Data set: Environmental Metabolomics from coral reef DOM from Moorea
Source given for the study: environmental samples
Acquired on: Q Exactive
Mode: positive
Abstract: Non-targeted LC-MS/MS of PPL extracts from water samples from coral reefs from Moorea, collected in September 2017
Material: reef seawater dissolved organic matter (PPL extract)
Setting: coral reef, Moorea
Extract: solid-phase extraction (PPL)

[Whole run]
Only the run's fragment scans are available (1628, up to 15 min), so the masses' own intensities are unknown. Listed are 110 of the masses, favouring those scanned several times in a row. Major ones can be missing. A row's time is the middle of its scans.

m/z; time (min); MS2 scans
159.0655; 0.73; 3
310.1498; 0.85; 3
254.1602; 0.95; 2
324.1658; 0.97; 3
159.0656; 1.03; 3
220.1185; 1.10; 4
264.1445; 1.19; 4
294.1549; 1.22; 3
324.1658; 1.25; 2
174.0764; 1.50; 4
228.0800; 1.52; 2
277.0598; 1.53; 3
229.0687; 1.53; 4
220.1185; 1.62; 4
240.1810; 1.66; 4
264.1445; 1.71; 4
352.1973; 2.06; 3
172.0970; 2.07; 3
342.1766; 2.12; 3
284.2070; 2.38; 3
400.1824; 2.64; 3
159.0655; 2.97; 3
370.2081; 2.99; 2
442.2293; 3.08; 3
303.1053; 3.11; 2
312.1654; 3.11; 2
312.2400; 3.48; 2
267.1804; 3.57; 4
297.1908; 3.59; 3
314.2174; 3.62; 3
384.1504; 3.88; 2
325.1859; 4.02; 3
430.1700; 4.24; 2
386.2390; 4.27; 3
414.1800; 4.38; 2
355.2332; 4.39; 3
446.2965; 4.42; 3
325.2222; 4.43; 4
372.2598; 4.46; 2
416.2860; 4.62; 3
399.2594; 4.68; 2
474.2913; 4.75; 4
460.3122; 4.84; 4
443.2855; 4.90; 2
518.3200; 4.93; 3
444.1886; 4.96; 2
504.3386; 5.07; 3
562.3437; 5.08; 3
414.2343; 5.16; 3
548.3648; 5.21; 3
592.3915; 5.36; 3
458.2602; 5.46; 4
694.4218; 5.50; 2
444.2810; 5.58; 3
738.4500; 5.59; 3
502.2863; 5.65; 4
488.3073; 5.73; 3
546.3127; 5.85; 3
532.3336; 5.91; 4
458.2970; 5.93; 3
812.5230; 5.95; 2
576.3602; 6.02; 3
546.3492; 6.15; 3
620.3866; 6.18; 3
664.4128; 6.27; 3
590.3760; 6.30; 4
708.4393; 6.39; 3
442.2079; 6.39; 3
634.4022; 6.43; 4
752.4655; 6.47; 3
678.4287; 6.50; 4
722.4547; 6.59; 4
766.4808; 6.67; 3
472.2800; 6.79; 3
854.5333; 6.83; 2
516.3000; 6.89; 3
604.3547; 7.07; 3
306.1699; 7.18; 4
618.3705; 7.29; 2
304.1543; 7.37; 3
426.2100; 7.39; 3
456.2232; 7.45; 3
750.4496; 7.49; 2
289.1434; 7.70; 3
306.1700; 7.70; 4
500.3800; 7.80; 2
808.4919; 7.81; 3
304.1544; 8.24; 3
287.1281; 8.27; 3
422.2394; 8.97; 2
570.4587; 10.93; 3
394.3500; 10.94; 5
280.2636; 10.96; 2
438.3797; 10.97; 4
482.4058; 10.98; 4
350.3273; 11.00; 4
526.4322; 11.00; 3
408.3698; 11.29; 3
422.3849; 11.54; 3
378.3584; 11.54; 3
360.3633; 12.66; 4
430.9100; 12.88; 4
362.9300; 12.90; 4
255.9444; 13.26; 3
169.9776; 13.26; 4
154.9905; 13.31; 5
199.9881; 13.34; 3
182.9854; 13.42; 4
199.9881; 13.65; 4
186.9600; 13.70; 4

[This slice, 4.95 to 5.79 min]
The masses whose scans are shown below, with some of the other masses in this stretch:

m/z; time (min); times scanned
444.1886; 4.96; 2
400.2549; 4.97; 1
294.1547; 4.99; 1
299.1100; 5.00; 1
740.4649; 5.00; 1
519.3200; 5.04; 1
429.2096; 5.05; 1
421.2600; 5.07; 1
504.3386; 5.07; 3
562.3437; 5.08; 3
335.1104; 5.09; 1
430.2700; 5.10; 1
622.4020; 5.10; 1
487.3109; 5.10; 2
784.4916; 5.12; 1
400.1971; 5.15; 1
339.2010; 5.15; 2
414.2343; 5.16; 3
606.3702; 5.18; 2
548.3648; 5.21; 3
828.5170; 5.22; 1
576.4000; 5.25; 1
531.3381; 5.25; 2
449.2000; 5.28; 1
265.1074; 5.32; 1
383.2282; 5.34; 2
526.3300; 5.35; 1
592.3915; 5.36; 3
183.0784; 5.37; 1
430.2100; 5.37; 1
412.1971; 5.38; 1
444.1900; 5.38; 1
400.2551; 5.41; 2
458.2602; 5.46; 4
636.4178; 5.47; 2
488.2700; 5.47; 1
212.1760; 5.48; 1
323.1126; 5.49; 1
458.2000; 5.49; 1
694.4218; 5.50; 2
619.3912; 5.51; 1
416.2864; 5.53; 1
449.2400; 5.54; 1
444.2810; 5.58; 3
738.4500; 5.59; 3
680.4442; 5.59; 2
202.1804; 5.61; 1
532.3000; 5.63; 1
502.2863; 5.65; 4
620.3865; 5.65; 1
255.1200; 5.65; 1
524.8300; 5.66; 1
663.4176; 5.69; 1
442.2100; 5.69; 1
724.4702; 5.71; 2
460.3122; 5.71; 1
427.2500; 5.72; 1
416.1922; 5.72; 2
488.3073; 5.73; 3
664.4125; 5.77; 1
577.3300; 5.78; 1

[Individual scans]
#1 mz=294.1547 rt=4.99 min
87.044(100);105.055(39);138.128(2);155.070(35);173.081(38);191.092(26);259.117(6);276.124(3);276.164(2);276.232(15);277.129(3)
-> Tentatively 3R-[3R-(3R-Hydroxybutyryloxy)-butyryloxy)buteric acid, CC(O)CC(=O)OC(C)CC(=O)OC(C)CC(=O)O (C12H20O7, [M+NH4]+). Confidence 0.70. Likely class: Carboxylic acids and derivatives.
Structure candidates for C12H20O7 [M+NH4]+, most likely first:
3R-[3R-(3R-Hydroxybutyryloxy)-butyryloxy)buteric acid, CC(O)CC(=O)OC(C)CC(=O)OC(C)CC(=O)O, p=70%
something else, p=30%
Annotated peaks:
87.044 C4H7O2+
105.055 C4H9O3+ loss of C8H15NO4
155.070 C8H11O3+
173.081 C8H13O4+ loss of C4H11NO3
191.092 C8H15O5+ loss of C4H9NO2
259.117 C12H19O6+ loss of H2O + NH3

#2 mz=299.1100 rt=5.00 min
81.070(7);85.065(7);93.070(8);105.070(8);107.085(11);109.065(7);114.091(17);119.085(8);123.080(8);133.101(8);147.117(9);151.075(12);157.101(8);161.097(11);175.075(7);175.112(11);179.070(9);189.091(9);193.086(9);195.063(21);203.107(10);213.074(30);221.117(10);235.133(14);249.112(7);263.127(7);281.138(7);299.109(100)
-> Elutes with scan 1, and the two masses fit one molecule, C12H20O7, as [M+NH4]+ there and [M+Na]+ here. So this ion is probably C12H20NaO7+.
Structure candidates for C12H20O7 [M+Na]+, most likely first:
3R-[3R-(3R-Hydroxybutyryloxy)-butyryloxy)buteric acid, CC(O)CC(=O)OC(C)CC(=O)OC(C)CC(=O)O, p=20%
something else, p=80%
Annotated peaks:
81.070 C6H9+
85.065 C5H9O+
93.070 C7H9+
105.070 C8H9+
107.085 C8H11+ loss of C4H9NaO7
109.065 C7H9O+ loss of C5H11NaO6
119.085 C9H11+
123.080 C8H11O+ loss of C4H9NaO6
147.117 C11H15+
151.075 C9H11O2+
157.101 C12H13+
161.097 C11H13O+
175.075 C11H11O2+
179.070 C10H11O3+
193.086 C11H13O3+
195.063 C8H12NaO4+ loss of C4H8O3
213.074 C8H14NaO5+ loss of C4H6O2
299.109 C12H20NaO7+ (precursor)

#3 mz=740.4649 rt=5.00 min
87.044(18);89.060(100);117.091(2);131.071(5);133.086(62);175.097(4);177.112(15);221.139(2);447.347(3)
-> [M+NH4]+ of C32H66O17, probably HO-PEG16-OH, OCCOCCOCCOCCOCCOCCOCCOCCOCCOCCOCCOCCOCCOCCOCCOCCO. Confidence 0.84. Likely class: Organooxygen compounds.
Structure candidates for C32H66O17 [M+NH4]+, most likely first:
HO-PEG16-OH, OCCOCCOCCOCCOCCOCCOCCOCCOCCOCCOCCOCCOCCOCCOCCOCCO, p=84%
something else, p=16%
Annotated peaks:
87.044 C4H7O2+
89.060 C4H9O2+ (piece *CCOCCO)
131.071 C6H11O3+
177.112 C8H17O4+ (piece *CCOCCOCCOCCO)

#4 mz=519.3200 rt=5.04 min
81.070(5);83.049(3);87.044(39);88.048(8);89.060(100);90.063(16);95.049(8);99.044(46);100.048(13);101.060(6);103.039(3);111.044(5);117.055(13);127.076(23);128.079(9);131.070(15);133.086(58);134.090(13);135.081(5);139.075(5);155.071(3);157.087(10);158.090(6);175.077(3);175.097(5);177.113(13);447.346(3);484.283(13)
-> Ion C22H48NO12+, likely [M+NH4]+ of C22H44O12; structure open. The selected precursor is its M+1 isotope peak. Confidence 0.86.

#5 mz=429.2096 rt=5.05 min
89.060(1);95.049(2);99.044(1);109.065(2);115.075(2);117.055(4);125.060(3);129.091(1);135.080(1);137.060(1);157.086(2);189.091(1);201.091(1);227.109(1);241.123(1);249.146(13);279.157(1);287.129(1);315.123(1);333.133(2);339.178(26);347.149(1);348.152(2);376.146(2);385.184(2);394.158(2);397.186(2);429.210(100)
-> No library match. Candidate ion formulas, none certain: C19H34NaO9+, score 0.12. Neutral losses: C6H12O6 to 249.146. By mass alone: 157.086 C8H13O3+, 129.091 C7H13O2+, 125.060 C7H9O2+, 117.055 C5H9O3+, 115.075 C6H11O2+, 109.065 C7H9O+, 99.044 C5H7O2+, 95.049 C6H7O+, 89.060 C4H9O2+.

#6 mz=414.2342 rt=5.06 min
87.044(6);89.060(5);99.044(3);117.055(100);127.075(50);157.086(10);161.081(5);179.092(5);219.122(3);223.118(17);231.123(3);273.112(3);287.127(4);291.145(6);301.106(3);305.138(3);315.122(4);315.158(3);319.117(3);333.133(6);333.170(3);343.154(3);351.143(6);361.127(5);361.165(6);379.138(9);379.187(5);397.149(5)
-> Best ion formula, uncertain: C17H36NO10+. Confidence 0.56.
Annotated peaks:
87.044 C4H7O2+
89.060 C4H9O2+
117.055 C5H9O3+
127.075 C7H11O2+
157.086 C8H13O3+
161.081 C7H13O4+
179.092 C7H15O5+
223.118 C9H19O6+ loss of C8H17NO4

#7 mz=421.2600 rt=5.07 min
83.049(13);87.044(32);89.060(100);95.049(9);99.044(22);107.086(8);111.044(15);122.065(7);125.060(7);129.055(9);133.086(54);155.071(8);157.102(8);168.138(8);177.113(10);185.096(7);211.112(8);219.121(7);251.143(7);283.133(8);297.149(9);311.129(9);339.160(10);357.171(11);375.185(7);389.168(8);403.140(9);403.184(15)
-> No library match. Candidate ion formulas, none certain: C24H37O6+, score 0.09. By mass alone: 168.138 C10H18NO+, 157.102 C12H13+, 155.071 C8H11O3+, 129.055 C6H9O3+, 125.060 C7H9O2+, 111.044 C6H7O2+, 107.086 C8H11+, 99.044 C5H7O2+, 95.049 C6H7O+, 89.060 C4H9O2+, 87.044 C4H7O2+, 83.049 C5H7O+. Commonly read as 89.060 (polyethylene glycol unit), though other structures fit.

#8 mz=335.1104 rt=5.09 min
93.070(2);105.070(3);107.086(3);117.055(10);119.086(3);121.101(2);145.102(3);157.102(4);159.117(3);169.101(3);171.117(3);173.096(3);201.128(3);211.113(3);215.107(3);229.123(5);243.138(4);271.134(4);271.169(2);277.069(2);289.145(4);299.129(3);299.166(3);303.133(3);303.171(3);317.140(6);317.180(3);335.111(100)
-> Ion C15H20NaO7+, likely [M+Na]+ of C15H20O7; structure open. Confidence 0.75.
Annotated peaks:
93.070 C7H9+
105.070 C8H9+
107.086 C8H11+
117.055 C5H9O3+
119.086 C9H11+
121.101 C9H13+
145.102 C11H13+ loss of C4H7NaO7
157.102 C12H13+ loss of C3H7NaO7
159.117 C12H15+ loss of C3H5NaO7
169.101 C13H13+
171.117 C13H15+ loss of C2H5NaO7
173.096 C12H13O+ loss of C3H7NaO6
215.107 C14H15O2+
277.069 C12H14NaO6+ loss of C3H6O
335.111 C15H20NaO7+ (precursor)

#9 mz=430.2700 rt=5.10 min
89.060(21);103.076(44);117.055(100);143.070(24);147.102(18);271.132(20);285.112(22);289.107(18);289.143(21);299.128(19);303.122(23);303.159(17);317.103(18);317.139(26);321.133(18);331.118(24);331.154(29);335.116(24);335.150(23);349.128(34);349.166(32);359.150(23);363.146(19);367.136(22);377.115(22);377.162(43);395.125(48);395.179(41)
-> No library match. No formula scored well. By mass alone: 147.102 C7H15O3+, 143.070 C7H11O3+, 117.055 C5H9O3+, 103.076 C5H11O2+, 89.060 C4H9O2+. Commonly read as 89.060 (polyethylene glycol unit), though other structures fit.

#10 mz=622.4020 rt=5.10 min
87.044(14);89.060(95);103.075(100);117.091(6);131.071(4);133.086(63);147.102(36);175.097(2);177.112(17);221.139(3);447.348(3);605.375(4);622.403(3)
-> Tentatively COCCOCCOCCOCCOCCOCCOCCOCCOCCOCCOCCOCCOCCO (C27H56O14, [M+NH4]+). Confidence 0.65. Likely class: Organooxygen compounds.
Structure candidates for C27H56O14 [M+NH4]+, most likely first:
COCCOCCOCCOCCOCCOCCOCCOCCOCCOCCOCCOCCOCCO, p=65%
something else, p=35%
Annotated peaks:
87.044 C4H7O2+
89.060 C4H9O2+
103.075 C5H11O2+
117.091 C6H13O2+
131.071 C6H11O3+
147.102 C7H15O3+
177.112 C8H17O4+
605.375 C27H57O14+ loss of NH3
622.403 C27H60NO14+ (precursor)

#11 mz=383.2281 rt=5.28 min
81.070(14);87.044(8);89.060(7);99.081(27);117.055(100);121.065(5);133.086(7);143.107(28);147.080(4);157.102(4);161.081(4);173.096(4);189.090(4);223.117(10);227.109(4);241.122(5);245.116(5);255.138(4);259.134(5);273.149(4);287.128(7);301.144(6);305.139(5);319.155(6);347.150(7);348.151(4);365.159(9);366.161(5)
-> Ion C17H35O9+, likely [M+H]+ of C17H34O9; structure open. Confidence 0.91.
Annotated peaks:
81.070 C6H9+
87.044 C4H7O2+
89.060 C4H9O2+
99.081 C6H11O+
117.055 C5H9O3+
121.065 C8H9O+
143.107 C8H15O2+
147.080 C10H11O+
157.102 C12H13+
161.081 C7H13O4+
173.096 C12H13O+
189.090 C12H13O2+
223.117 C9H19O6+ loss of C8H16O3

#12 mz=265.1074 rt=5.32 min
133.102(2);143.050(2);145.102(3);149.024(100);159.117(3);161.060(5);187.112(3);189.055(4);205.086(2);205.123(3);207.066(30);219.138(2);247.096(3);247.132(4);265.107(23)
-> The ion is C14H17O5+. Confidence 1.00.
Annotated peaks:
149.024 C8H5O3+ loss of C6H12O2
161.060 C10H9O2+ loss of C4H8O3
189.055 C11H9O3+ loss of C3H8O2
207.066 C11H11O4+ loss of C3H6O
265.107 C14H17O5+ (precursor)

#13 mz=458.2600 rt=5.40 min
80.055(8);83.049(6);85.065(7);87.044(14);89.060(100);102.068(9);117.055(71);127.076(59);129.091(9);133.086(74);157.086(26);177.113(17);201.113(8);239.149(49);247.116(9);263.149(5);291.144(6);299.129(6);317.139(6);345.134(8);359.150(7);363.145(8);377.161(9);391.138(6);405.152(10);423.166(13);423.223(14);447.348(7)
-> Ion C19H40NO11+, likely [M+NH4]+ of C19H36O11; structure open. Confidence 0.90.
Annotated peaks:
83.049 C5H7O+
85.065 C5H9O+
87.044 C4H7O2+
89.060 C4H9O2+
117.055 C5H9O3+
127.076 C7H11O2+
129.091 C7H13O2+
157.086 C8H13O3+
177.113 C8H17O4+
201.113 C10H17O4+
239.149 C10H23O6+
263.149 C12H23O6+ loss of C7H17NO5
423.223 C19H35O10+ loss of H2O + NH3

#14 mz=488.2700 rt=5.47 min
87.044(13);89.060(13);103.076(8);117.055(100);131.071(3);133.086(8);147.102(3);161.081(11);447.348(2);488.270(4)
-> Ion C20H42NO12+, likely [M+NH4]+ of C20H38O12; structure open. Confidence 0.96. Likely class: Carboxylic acids and derivatives.
Annotated peaks:
87.044 C4H7O2+
89.060 C4H9O2+
103.076 C5H11O2+
117.055 C5H9O3+
161.081 C7H13O4+
488.270 C20H42NO12+ (precursor)

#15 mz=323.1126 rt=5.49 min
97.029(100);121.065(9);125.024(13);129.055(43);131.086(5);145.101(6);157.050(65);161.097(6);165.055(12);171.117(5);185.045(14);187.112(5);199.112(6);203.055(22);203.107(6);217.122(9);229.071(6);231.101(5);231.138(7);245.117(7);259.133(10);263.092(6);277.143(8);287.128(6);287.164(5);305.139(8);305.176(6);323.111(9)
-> The ion is best explained as C16H19O7+.
Annotated peaks:
97.029 C5H5O2+
121.065 C8H9O+
125.024 C6H5O3+ loss of C10H14O4
129.055 C6H9O3+ loss of C10H10O4
131.086 C10H11+ loss of C6H8O7
145.101 C11H13+ loss of C5H6O7
157.050 C7H9O4+ loss of C9H10O3
161.097 C11H13O+ loss of C5H6O6
165.055 C9H9O3+ loss of C7H10O4
171.117 C13H15+ loss of C3H4O7
185.045 C8H9O5+ loss of C8H10O2
187.112 C13H15O+ loss of C3H4O6
199.112 C14H15O+ loss of C2H4O6
203.055 C8H11O6+ loss of C8H8O
203.107 C13H15O2+ loss of C3H4O5
217.122 C14H17O2+ loss of C2H2O5
229.071 C10H13O6+ loss of C6H6O
231.101 C14H15O3+ loss of C2H4O4
245.117 C15H17O3+ loss of CH2O4
263.092 C14H15O5+ loss of C2H4O2
323.111 C16H19O7+ (precursor)

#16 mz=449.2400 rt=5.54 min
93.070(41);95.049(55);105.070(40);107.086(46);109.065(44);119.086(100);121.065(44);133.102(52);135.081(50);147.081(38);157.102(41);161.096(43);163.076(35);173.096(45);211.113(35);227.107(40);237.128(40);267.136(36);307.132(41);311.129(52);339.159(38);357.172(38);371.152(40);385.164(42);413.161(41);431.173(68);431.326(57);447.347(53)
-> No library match. No formula scored well. By mass alone: 157.102 C12H13+, 135.081 C9H11O+, 121.065 C8H9O+, 119.086 C9H11+, 109.065 C7H9O+, 107.086 C8H11+, 105.070 C8H9+, 95.049 C6H7O+, 93.070 C7H9+.

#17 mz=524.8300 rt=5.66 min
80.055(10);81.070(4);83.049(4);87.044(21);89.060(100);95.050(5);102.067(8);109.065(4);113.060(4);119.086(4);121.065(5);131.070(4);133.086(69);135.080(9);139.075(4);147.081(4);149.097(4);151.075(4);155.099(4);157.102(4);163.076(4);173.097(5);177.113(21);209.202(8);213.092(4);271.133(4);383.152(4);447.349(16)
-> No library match. No formula scored well. By mass alone: 135.080 C9H11O+, 89.060 C4H9O2+, 87.044 C4H7O2+. Commonly read as 89.060 (polyethylene glycol unit), though other structures fit.

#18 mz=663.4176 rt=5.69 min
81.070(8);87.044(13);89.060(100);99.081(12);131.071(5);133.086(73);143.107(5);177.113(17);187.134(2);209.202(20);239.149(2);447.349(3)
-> Best ion formula, uncertain: C30H63O15+. Confidence 0.85. Likely class: Organooxygen compounds.
Annotated peaks:
81.070 C6H9+
87.044 C4H7O2+
89.060 C4H9O2+
99.081 C6H11O+
131.071 C6H11O3+
143.107 C8H15O2+
177.113 C8H17O4+

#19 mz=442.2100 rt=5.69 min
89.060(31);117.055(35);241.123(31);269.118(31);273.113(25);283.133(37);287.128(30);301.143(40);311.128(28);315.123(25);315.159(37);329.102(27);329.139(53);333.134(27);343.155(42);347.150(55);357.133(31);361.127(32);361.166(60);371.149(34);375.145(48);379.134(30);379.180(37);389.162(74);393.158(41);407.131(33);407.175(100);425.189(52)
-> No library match. No formula scored well. By mass alone: 117.055 C5H9O3+, 89.060 C4H9O2+. Commonly read as 89.060 (polyethylene glycol unit), though other structures fit.

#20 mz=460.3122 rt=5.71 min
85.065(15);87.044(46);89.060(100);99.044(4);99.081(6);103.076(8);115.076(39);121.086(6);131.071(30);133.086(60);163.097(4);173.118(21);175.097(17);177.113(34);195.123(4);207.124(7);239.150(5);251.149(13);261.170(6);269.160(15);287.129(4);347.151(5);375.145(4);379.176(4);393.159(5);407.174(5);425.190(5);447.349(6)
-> [M+NH4]+ of C20H42O10; a weak lead is OCCOCCOCCOCCOCCCCOCCOCCOCCOCCO or something close to it. Confidence 0.50.
Annotated peaks:
85.065 C5H9O+
87.044 C4H7O2+
89.060 C4H9O2+
99.044 C5H7O2+
99.081 C6H11O+
103.076 C5H11O2+
115.076 C6H11O2+
121.086 C5H13O3+
131.071 C6H11O3+
163.097 C7H15O4+
173.118 C9H17O3+
175.097 C8H15O4+
177.113 C8H17O4+
207.124 C9H19O5+
239.150 C10H23O6+
251.149 C11H23O6+
269.160 C11H25O7+ loss of C9H21NO3

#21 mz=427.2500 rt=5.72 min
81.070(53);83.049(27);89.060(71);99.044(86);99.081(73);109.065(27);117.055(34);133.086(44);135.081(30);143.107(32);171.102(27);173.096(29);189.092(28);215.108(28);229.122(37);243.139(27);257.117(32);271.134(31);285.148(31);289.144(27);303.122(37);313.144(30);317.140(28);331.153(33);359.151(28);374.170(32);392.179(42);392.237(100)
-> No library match. No formula scored well. By mass alone: 173.096 C12H13O+, 171.102 C9H15O3+, 143.107 C8H15O2+, 135.081 C9H11O+, 117.055 C5H9O3+, 109.065 C7H9O+, 99.081 C6H11O+, 99.044 C5H7O2+, 89.060 C4H9O2+, 83.049 C5H7O+, 81.070 C6H9+. Commonly read as 89.060 (polyethylene glycol unit), though other structures fit.

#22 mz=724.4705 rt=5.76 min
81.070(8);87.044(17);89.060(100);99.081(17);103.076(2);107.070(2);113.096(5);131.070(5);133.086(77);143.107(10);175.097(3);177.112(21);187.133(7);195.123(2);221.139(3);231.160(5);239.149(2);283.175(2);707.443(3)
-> Best ion formula, uncertain: C32H70NO16+. Confidence 0.59.
Structure candidates for C32H66O16 [M+NH4]+, most likely first:
OCCOCCOCCOCCOCCOCCOCCOCCCCOCCOCCOCCOCCOCCOCCOCCO (in silico), p=11%
CCOCCOCCOCCOCCOCCOCCOCCOCCOCCOCCOCCOCCOCCOCCOCCO, p=4%
something else, p=85%
Annotated peaks:
81.070 C6H9+
87.044 C4H7O2+
89.060 C4H9O2+
99.081 C6H11O+
113.096 C7H13O+
131.070 C6H11O3+
143.107 C8H15O2+
177.112 C8H17O4+
187.133 C10H19O3+
231.160 C12H23O4+

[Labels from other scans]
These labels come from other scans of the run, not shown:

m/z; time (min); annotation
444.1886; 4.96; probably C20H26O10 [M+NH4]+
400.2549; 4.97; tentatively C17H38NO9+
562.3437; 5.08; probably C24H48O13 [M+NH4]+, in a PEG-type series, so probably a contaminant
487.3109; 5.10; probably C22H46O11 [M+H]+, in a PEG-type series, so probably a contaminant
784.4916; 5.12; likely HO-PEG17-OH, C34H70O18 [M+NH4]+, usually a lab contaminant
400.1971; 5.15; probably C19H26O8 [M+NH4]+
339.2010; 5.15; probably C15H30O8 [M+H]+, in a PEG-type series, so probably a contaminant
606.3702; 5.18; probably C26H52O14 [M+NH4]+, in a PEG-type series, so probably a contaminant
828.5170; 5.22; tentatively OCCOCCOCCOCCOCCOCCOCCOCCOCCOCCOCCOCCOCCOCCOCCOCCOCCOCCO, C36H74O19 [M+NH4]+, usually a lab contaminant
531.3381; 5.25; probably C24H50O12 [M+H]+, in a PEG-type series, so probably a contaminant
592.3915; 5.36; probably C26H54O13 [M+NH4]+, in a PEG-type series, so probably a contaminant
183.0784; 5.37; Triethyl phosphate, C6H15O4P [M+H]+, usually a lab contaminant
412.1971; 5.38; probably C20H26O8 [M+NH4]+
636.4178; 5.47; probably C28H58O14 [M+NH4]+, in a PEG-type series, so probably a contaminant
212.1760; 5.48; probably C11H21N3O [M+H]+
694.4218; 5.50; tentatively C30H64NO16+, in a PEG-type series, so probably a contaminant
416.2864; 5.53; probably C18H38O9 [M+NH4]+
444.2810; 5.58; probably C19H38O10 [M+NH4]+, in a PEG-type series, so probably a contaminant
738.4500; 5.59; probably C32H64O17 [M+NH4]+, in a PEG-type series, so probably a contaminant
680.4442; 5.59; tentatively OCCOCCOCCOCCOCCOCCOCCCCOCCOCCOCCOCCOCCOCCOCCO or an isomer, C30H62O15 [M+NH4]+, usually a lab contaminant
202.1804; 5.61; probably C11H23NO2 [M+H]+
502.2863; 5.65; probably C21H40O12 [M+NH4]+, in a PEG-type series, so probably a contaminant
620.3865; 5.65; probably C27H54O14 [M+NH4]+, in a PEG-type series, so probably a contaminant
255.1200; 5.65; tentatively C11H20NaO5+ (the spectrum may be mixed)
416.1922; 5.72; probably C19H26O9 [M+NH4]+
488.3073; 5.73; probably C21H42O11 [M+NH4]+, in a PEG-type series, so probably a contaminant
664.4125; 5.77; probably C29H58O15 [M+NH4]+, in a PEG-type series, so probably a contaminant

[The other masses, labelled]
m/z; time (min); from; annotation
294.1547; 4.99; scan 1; tentatively 3R-[3R-(3R-Hydroxybutyryloxy)-butyryloxy)buteric acid, C12H20O7 [M+NH4]+
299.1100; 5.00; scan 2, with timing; probably [M+Na]+ of the molecule that gives 294.1547 (C12H20O7)
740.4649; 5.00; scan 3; likely HO-PEG16-OH, C32H66O17 [M+NH4]+, usually a lab contaminant
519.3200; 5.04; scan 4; perhaps an isotope peak of C22H48NO12+
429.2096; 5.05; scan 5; no label
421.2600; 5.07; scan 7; no label
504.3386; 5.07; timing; probably [M+NH4]+ of the molecule that gives 487.3109 (C22H46O11), in a PEG-type series, so probably a contaminant
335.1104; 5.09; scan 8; probably C15H20O7 [M+Na]+
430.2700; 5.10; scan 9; no label
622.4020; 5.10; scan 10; tentatively COCCOCCOCCOCCOCCOCCOCCOCCOCCOCCOCCOCCOCCO, C27H56O14 [M+NH4]+, usually a lab contaminant
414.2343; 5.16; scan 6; tentatively C17H36NO10+, in a PEG-type series, so probably a contaminant
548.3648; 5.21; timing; probably [M+NH4]+ of the molecule that gives 531.3381 (C24H50O12), in a PEG-type series, so probably a contaminant
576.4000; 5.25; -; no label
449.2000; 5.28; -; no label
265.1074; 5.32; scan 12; C14H17O5+
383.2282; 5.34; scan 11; probably C17H34O9 [M+H]+, in a PEG-type series, so probably a contaminant
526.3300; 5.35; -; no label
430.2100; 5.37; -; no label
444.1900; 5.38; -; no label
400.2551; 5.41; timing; probably [M+NH4]+ of the molecule that gives 383.2282 (C17H34O9), in a PEG-type series, so probably a contaminant
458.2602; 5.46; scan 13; probably C19H36O11 [M+NH4]+, in a PEG-type series, so probably a contaminant
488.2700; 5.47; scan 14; probably C20H38O12 [M+NH4]+
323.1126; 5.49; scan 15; C16H19O7+
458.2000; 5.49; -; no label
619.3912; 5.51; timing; probably [M+H]+ of the molecule that gives 636.4178 (C28H58O14), in a PEG-type series, so probably a contaminant
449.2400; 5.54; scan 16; no label
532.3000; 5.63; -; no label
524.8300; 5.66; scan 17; no label
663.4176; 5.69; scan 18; tentatively C30H63O15+, in a PEG-type series, so probably a contaminant
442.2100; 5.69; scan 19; no label
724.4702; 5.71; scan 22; tentatively C32H70NO16+, in a PEG-type series, so probably a contaminant
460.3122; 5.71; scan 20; tentatively OCCOCCOCCOCCOCCCCOCCOCCOCCOCCO or an isomer, C20H42O10 [M+NH4]+, usually a lab contaminant
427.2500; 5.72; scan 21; no label
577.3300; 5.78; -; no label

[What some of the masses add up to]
- At 4.99 min, 2 masses probably come from one molecule, tentatively 3R-[3R-(3R-Hydroxybutyryloxy)-butyryloxy)buteric acid (C12H20O7): 294.1547 [M+NH4]+ and 299.1100 [M+Na]+.
- At 5.10 min, 2 masses probably come from one molecule, C22H46O11, in a PEG-type series, so probably a contaminant: 487.3109 [M+H]+ and 504.3386 [M+NH4]+.
- At 5.25 min, 2 masses probably come from one molecule, C24H50O12, in a PEG-type series, so probably a contaminant: 531.3381 [M+H]+ and 548.3648 [M+NH4]+.
- At 5.34 min, 2 masses probably come from one molecule, C17H34O9, in a PEG-type series, so probably a contaminant: 383.2282 [M+H]+ and 400.2551 [M+NH4]+.
- At 5.47 min, 2 masses probably come from one molecule, C28H58O14, in a PEG-type series, so probably a contaminant: 636.4178 [M+NH4]+ and 619.3912 [M+H]+.